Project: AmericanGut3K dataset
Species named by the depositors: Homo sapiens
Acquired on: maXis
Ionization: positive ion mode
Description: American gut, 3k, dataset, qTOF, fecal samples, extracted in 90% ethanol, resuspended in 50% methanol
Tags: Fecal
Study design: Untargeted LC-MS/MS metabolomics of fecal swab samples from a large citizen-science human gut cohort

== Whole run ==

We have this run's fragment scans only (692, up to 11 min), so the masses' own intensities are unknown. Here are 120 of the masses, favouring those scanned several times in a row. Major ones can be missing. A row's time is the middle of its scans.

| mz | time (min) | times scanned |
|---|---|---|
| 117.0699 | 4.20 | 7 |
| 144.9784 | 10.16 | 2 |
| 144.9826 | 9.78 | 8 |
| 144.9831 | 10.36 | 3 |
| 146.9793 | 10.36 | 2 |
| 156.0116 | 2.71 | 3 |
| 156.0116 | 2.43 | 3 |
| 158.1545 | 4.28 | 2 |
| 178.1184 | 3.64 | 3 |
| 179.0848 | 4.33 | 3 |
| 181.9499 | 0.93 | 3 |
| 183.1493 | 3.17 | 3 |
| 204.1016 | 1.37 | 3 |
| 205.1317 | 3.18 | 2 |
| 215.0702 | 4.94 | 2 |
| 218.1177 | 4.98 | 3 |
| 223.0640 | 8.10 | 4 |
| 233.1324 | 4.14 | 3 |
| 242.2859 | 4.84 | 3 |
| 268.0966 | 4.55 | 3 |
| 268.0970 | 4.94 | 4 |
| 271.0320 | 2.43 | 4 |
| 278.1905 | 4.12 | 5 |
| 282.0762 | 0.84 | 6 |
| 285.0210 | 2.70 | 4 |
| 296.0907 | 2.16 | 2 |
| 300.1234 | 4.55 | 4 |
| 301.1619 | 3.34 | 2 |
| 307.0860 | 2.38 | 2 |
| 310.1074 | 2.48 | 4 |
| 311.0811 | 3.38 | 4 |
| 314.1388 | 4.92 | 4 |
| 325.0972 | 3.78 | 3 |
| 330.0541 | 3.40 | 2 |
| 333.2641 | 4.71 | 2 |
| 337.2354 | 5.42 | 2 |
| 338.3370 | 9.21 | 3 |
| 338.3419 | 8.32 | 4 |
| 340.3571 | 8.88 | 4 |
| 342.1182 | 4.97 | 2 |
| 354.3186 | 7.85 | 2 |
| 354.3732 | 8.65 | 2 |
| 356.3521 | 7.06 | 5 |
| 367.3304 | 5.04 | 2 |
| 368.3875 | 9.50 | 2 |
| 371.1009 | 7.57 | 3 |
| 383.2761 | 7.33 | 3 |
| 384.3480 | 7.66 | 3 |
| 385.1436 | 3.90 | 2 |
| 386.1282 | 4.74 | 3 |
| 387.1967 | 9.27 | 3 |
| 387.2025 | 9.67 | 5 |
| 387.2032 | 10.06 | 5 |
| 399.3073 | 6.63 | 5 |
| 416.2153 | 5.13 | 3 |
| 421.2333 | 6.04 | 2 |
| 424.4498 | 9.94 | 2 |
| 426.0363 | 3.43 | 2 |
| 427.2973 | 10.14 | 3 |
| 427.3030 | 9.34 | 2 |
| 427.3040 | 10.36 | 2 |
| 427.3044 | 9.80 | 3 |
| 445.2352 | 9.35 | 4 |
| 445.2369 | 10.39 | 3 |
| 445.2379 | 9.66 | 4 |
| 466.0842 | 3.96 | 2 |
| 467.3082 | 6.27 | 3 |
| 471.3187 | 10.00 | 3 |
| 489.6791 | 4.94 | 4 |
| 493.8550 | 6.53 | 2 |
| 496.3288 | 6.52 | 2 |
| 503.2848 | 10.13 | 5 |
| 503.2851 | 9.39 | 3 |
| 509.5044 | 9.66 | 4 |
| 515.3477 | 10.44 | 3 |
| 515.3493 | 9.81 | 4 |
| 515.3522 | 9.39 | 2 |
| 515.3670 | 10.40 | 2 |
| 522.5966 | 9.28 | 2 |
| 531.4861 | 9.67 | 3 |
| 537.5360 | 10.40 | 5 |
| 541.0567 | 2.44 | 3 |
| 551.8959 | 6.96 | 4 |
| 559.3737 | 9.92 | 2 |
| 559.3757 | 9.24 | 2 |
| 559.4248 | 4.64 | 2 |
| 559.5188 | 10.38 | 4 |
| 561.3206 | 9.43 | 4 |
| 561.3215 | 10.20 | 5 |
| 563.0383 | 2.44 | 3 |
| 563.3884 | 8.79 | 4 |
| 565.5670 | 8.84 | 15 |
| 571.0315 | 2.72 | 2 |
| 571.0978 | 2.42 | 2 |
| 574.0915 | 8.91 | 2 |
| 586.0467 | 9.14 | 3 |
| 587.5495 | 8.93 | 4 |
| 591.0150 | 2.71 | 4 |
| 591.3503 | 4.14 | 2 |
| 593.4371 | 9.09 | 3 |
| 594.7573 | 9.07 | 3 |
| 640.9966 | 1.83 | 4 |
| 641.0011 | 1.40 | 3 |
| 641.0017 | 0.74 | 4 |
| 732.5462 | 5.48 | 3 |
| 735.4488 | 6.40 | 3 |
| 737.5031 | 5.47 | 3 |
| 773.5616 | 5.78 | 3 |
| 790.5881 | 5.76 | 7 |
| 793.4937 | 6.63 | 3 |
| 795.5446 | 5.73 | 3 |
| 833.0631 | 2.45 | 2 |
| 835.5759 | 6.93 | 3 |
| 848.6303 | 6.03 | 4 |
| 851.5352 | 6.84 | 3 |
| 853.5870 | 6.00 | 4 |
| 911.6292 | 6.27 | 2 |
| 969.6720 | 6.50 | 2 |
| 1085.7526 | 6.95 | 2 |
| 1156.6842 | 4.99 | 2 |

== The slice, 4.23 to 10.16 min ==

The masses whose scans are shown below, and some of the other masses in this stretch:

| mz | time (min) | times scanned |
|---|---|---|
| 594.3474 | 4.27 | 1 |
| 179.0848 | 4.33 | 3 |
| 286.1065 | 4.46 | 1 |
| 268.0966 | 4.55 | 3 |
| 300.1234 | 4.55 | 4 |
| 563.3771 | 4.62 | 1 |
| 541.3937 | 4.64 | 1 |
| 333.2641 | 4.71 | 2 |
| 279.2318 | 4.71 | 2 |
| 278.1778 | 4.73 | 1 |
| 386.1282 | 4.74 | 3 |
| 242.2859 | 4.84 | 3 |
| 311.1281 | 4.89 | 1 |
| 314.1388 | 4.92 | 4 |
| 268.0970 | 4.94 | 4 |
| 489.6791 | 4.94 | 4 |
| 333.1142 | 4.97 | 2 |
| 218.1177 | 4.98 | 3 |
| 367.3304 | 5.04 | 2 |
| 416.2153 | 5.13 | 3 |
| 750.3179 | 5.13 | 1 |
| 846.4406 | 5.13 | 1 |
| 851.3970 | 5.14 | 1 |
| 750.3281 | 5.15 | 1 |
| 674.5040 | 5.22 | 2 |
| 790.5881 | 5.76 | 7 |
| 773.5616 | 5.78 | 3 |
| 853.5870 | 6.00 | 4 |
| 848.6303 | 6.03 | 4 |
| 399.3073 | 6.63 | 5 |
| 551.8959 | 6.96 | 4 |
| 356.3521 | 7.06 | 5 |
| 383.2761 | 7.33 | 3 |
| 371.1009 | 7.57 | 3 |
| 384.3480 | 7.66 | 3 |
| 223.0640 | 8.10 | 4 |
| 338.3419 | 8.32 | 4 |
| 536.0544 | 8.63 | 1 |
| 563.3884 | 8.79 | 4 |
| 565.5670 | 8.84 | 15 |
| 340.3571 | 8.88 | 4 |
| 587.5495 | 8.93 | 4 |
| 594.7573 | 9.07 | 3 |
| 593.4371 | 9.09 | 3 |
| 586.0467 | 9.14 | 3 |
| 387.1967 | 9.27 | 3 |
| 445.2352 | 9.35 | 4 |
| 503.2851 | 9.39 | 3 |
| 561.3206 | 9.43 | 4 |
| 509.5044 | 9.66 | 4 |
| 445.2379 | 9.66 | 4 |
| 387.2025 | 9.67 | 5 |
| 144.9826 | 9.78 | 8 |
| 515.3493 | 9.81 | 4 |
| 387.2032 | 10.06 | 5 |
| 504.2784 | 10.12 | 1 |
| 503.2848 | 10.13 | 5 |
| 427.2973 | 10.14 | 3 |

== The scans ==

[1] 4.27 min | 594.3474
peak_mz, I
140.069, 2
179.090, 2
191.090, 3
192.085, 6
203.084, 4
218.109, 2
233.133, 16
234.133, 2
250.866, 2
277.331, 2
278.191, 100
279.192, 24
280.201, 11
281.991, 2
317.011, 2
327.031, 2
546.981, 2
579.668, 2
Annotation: Ion formula probably C26H53NNaO12+. This ion alone may not settle the call. Estimated probability 0.53.
Assigned peaks: 278.191: C20H24N+; 233.133: C18H17+; 192.085: C7H14NO5+

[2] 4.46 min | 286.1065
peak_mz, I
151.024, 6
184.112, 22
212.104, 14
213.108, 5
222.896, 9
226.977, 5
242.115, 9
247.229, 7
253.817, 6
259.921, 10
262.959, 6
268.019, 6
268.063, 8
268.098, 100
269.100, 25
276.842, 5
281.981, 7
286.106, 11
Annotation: Ion formula probably C16H16NO4+. This scan alone may not settle the call.

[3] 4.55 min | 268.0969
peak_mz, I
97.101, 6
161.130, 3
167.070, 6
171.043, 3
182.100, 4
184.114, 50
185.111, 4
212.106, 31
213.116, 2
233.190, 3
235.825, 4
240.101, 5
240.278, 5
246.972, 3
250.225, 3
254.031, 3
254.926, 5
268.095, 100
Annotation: Ion formula probably C16H14NO3+.

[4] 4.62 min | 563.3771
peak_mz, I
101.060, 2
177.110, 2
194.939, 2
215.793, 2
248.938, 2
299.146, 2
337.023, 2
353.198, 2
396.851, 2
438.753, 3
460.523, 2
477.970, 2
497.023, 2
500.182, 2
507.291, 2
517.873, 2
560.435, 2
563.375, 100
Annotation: Ion formula probably C27H56NaO10+. This ion alone may not settle the call.

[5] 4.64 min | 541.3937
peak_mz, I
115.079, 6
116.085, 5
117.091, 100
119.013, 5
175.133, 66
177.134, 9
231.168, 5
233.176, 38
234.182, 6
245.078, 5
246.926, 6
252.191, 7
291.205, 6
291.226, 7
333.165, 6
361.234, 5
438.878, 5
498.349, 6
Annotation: Likely PPG (9), CC(O)COC(C)COC(C)COC(C)COC(C)COC(C)COC(C)COC(C)COC(C)CO (C27H56O10, [M+H]+). This scan alone may not settle the call. Estimated probability 0.78.
Structure candidates for C27H56O10 [M+H]+, most likely first: 0.78 PPG (9), CC(O)COC(C)COC(C)COC(C)COC(C)COC(C)COC(C)COC(C)COC(C)CO; 0.22 not listed
Assigned peaks: 175.133: C9H19O3+; 117.091: C6H13O2+

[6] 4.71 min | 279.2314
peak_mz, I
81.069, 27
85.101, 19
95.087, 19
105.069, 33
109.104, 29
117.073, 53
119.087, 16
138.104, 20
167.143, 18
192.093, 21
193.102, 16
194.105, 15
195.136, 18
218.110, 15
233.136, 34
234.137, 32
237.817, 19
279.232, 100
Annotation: Ion formula probably C18H31O2+.

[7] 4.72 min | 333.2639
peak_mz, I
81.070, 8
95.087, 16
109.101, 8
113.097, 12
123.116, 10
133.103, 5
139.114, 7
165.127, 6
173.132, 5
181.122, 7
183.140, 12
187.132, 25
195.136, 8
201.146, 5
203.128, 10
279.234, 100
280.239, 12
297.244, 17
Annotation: Ion formula probably C18H37O5+. This scan alone may not settle the call.

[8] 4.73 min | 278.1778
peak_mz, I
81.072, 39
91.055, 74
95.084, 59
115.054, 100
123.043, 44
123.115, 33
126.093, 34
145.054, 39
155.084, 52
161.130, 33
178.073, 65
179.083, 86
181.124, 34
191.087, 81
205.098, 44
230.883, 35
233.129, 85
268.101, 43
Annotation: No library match. Formula: undetermined.

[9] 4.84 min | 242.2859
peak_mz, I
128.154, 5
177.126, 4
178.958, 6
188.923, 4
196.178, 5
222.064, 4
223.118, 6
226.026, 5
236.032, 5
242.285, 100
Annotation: Ion formula probably C16H36N+. This scan alone may not settle the call.

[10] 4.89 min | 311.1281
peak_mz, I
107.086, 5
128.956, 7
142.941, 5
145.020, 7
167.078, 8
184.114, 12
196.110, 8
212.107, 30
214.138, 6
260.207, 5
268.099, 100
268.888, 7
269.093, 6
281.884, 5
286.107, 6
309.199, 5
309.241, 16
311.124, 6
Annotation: Ion formula probably C19H19O4+. This scan alone may not settle the call. Some main peaks are unassigned, so the spectrum may be mixed.

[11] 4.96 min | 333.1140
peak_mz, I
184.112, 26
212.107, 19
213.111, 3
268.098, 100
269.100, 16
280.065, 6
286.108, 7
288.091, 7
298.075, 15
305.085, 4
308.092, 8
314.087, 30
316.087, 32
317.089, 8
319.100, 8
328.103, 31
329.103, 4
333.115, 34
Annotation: Reads as metal adduct ion. Estimated probability 0.62.

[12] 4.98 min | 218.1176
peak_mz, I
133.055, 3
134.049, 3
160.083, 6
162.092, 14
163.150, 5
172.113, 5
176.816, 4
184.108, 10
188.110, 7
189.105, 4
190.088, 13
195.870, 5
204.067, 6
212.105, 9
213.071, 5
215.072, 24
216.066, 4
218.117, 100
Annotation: C13H16NO2+; most likely C13H15NO2 as [M+H]+. No structure assigned.

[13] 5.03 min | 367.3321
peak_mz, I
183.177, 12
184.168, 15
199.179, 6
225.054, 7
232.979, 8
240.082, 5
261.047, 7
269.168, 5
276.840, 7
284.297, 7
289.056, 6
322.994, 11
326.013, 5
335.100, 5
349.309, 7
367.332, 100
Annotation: Ion formula probably C22H43N2O2+. This scan alone may not settle the call.

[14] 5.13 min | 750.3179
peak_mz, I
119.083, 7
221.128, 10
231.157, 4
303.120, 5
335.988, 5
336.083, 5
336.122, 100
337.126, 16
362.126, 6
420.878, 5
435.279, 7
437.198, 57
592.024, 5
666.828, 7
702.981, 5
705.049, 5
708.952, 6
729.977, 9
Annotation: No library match. Formula: undetermined.

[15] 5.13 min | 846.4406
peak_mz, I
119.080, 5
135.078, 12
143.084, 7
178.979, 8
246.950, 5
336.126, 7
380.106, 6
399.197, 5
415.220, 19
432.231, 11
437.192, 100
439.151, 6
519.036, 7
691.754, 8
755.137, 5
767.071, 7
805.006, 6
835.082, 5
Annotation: Ion formula probably C48H64NO12+. This ion alone may not settle the call. Estimated probability 0.68.
Assigned peaks: 439.151: C28H23O5+; 437.192: C33H25O+; 432.231: C31H30NO+; 415.220: C20H33NO8+•; 336.126: C13H22NO9+

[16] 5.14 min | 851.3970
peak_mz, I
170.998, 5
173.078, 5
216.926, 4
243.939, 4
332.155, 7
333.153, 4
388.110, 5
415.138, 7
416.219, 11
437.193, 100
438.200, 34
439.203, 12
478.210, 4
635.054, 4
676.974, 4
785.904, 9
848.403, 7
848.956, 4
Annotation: Ion formula probably C48H60NaO12+. This scan alone may not settle the call. Estimated probability 0.76.
Assigned peaks: 416.219: C24H32O6+•; 173.078: C6H14NaO4+

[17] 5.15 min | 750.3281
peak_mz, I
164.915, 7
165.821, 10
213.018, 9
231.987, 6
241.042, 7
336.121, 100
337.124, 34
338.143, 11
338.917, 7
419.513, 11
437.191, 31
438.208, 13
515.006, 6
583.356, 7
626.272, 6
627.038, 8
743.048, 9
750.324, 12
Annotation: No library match. Ranked ion formulas (unconfirmed): C44H48NO10+, score 0.14.

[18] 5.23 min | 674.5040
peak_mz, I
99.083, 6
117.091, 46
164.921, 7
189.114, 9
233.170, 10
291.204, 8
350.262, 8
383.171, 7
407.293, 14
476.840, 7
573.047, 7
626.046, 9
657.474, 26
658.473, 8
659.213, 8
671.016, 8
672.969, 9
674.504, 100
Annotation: The ion is C33H72NO12+. This scan alone may not settle the call.

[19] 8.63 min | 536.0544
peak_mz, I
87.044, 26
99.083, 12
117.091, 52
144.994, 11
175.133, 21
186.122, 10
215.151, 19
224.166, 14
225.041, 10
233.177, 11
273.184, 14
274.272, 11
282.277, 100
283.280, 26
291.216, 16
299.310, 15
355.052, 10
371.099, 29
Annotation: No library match. Formula: undetermined. Low-mass fragments fit 117.091 C6H13O2+, 87.044 C4H7O2+.

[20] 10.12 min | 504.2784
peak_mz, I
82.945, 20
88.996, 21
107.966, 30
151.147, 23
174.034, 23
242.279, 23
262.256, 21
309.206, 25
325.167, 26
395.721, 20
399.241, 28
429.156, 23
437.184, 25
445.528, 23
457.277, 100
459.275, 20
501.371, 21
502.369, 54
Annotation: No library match. Formula: undetermined. Low-mass fragments fit 151.147 C11H19+.

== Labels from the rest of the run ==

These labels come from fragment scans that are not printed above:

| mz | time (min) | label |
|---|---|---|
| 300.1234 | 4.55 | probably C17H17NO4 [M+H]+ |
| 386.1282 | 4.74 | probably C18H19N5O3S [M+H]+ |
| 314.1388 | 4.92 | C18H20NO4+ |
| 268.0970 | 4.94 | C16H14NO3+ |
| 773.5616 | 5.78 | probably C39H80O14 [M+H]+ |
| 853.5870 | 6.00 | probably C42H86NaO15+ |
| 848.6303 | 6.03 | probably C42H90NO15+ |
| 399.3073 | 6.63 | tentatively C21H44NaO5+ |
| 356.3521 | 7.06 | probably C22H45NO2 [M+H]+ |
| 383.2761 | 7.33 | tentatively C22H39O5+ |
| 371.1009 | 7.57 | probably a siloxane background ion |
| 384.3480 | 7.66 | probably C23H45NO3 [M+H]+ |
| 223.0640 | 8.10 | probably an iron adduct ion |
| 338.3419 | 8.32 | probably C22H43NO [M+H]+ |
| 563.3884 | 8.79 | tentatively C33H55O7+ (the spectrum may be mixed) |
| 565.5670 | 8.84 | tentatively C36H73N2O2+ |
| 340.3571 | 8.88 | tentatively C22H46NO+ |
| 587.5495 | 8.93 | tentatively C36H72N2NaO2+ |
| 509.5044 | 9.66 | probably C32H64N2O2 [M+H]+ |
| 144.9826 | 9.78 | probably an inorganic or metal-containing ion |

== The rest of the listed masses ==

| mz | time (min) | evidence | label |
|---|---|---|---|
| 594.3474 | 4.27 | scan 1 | tentatively C26H53NNaO12+ |
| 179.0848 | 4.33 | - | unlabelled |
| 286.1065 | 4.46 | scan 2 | tentatively C16H16NO4+ |
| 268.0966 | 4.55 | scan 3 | tentatively C16H14NO3+ |
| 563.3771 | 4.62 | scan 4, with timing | probably [M+Na]+ of the molecule that gives 541.3937 (likely PPG (9)), usually a lab contaminant |
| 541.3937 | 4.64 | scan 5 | likely PPG (9), C27H56O10 [M+H]+, usually a lab contaminant |
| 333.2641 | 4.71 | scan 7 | tentatively C18H37O5+ |
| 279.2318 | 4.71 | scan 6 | tentatively C18H31O2+ |
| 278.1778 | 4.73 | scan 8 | unlabelled |
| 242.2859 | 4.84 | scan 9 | tentatively C16H36N+ |
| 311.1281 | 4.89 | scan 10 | tentatively C19H19O4+ (the spectrum may be mixed) |
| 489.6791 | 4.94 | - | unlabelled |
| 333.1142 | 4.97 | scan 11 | probably a metal adduct ion |
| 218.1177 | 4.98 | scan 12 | probably C13H15NO2 [M+H]+ |
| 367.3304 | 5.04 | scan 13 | tentatively C22H43N2O2+ |
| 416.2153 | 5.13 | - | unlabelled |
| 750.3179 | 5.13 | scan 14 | unlabelled |
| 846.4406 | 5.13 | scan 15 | tentatively C48H64NO12+ |
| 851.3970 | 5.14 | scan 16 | tentatively C48H60NaO12+ |
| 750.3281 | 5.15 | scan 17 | unlabelled |
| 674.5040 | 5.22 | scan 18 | probably C33H72NO12+ |
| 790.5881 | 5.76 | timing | probably [M+NH4]+ of the molecule that gives 773.5616 (C39H80O14) |
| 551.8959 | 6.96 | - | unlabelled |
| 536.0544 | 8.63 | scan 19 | unlabelled |
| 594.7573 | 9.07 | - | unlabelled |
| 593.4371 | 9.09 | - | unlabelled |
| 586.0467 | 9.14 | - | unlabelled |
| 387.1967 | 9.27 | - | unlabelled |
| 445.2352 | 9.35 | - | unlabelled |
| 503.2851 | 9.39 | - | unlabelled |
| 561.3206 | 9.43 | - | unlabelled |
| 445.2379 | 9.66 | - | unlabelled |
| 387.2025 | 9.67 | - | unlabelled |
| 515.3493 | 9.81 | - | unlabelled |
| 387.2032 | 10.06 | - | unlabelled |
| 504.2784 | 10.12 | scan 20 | unlabelled |
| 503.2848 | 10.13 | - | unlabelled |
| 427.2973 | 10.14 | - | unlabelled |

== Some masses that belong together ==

- At 4.64 min, 2 masses probably come from one molecule, likely PPG (9) (C27H56O10), usually a lab contaminant: 541.3937 [M+H]+ and 563.3771 [M+Na]+.
- At 5.78 min, 2 masses probably come from one molecule, C39H80O14: 773.5616 [M+H]+ and 790.5881 [M+NH4]+.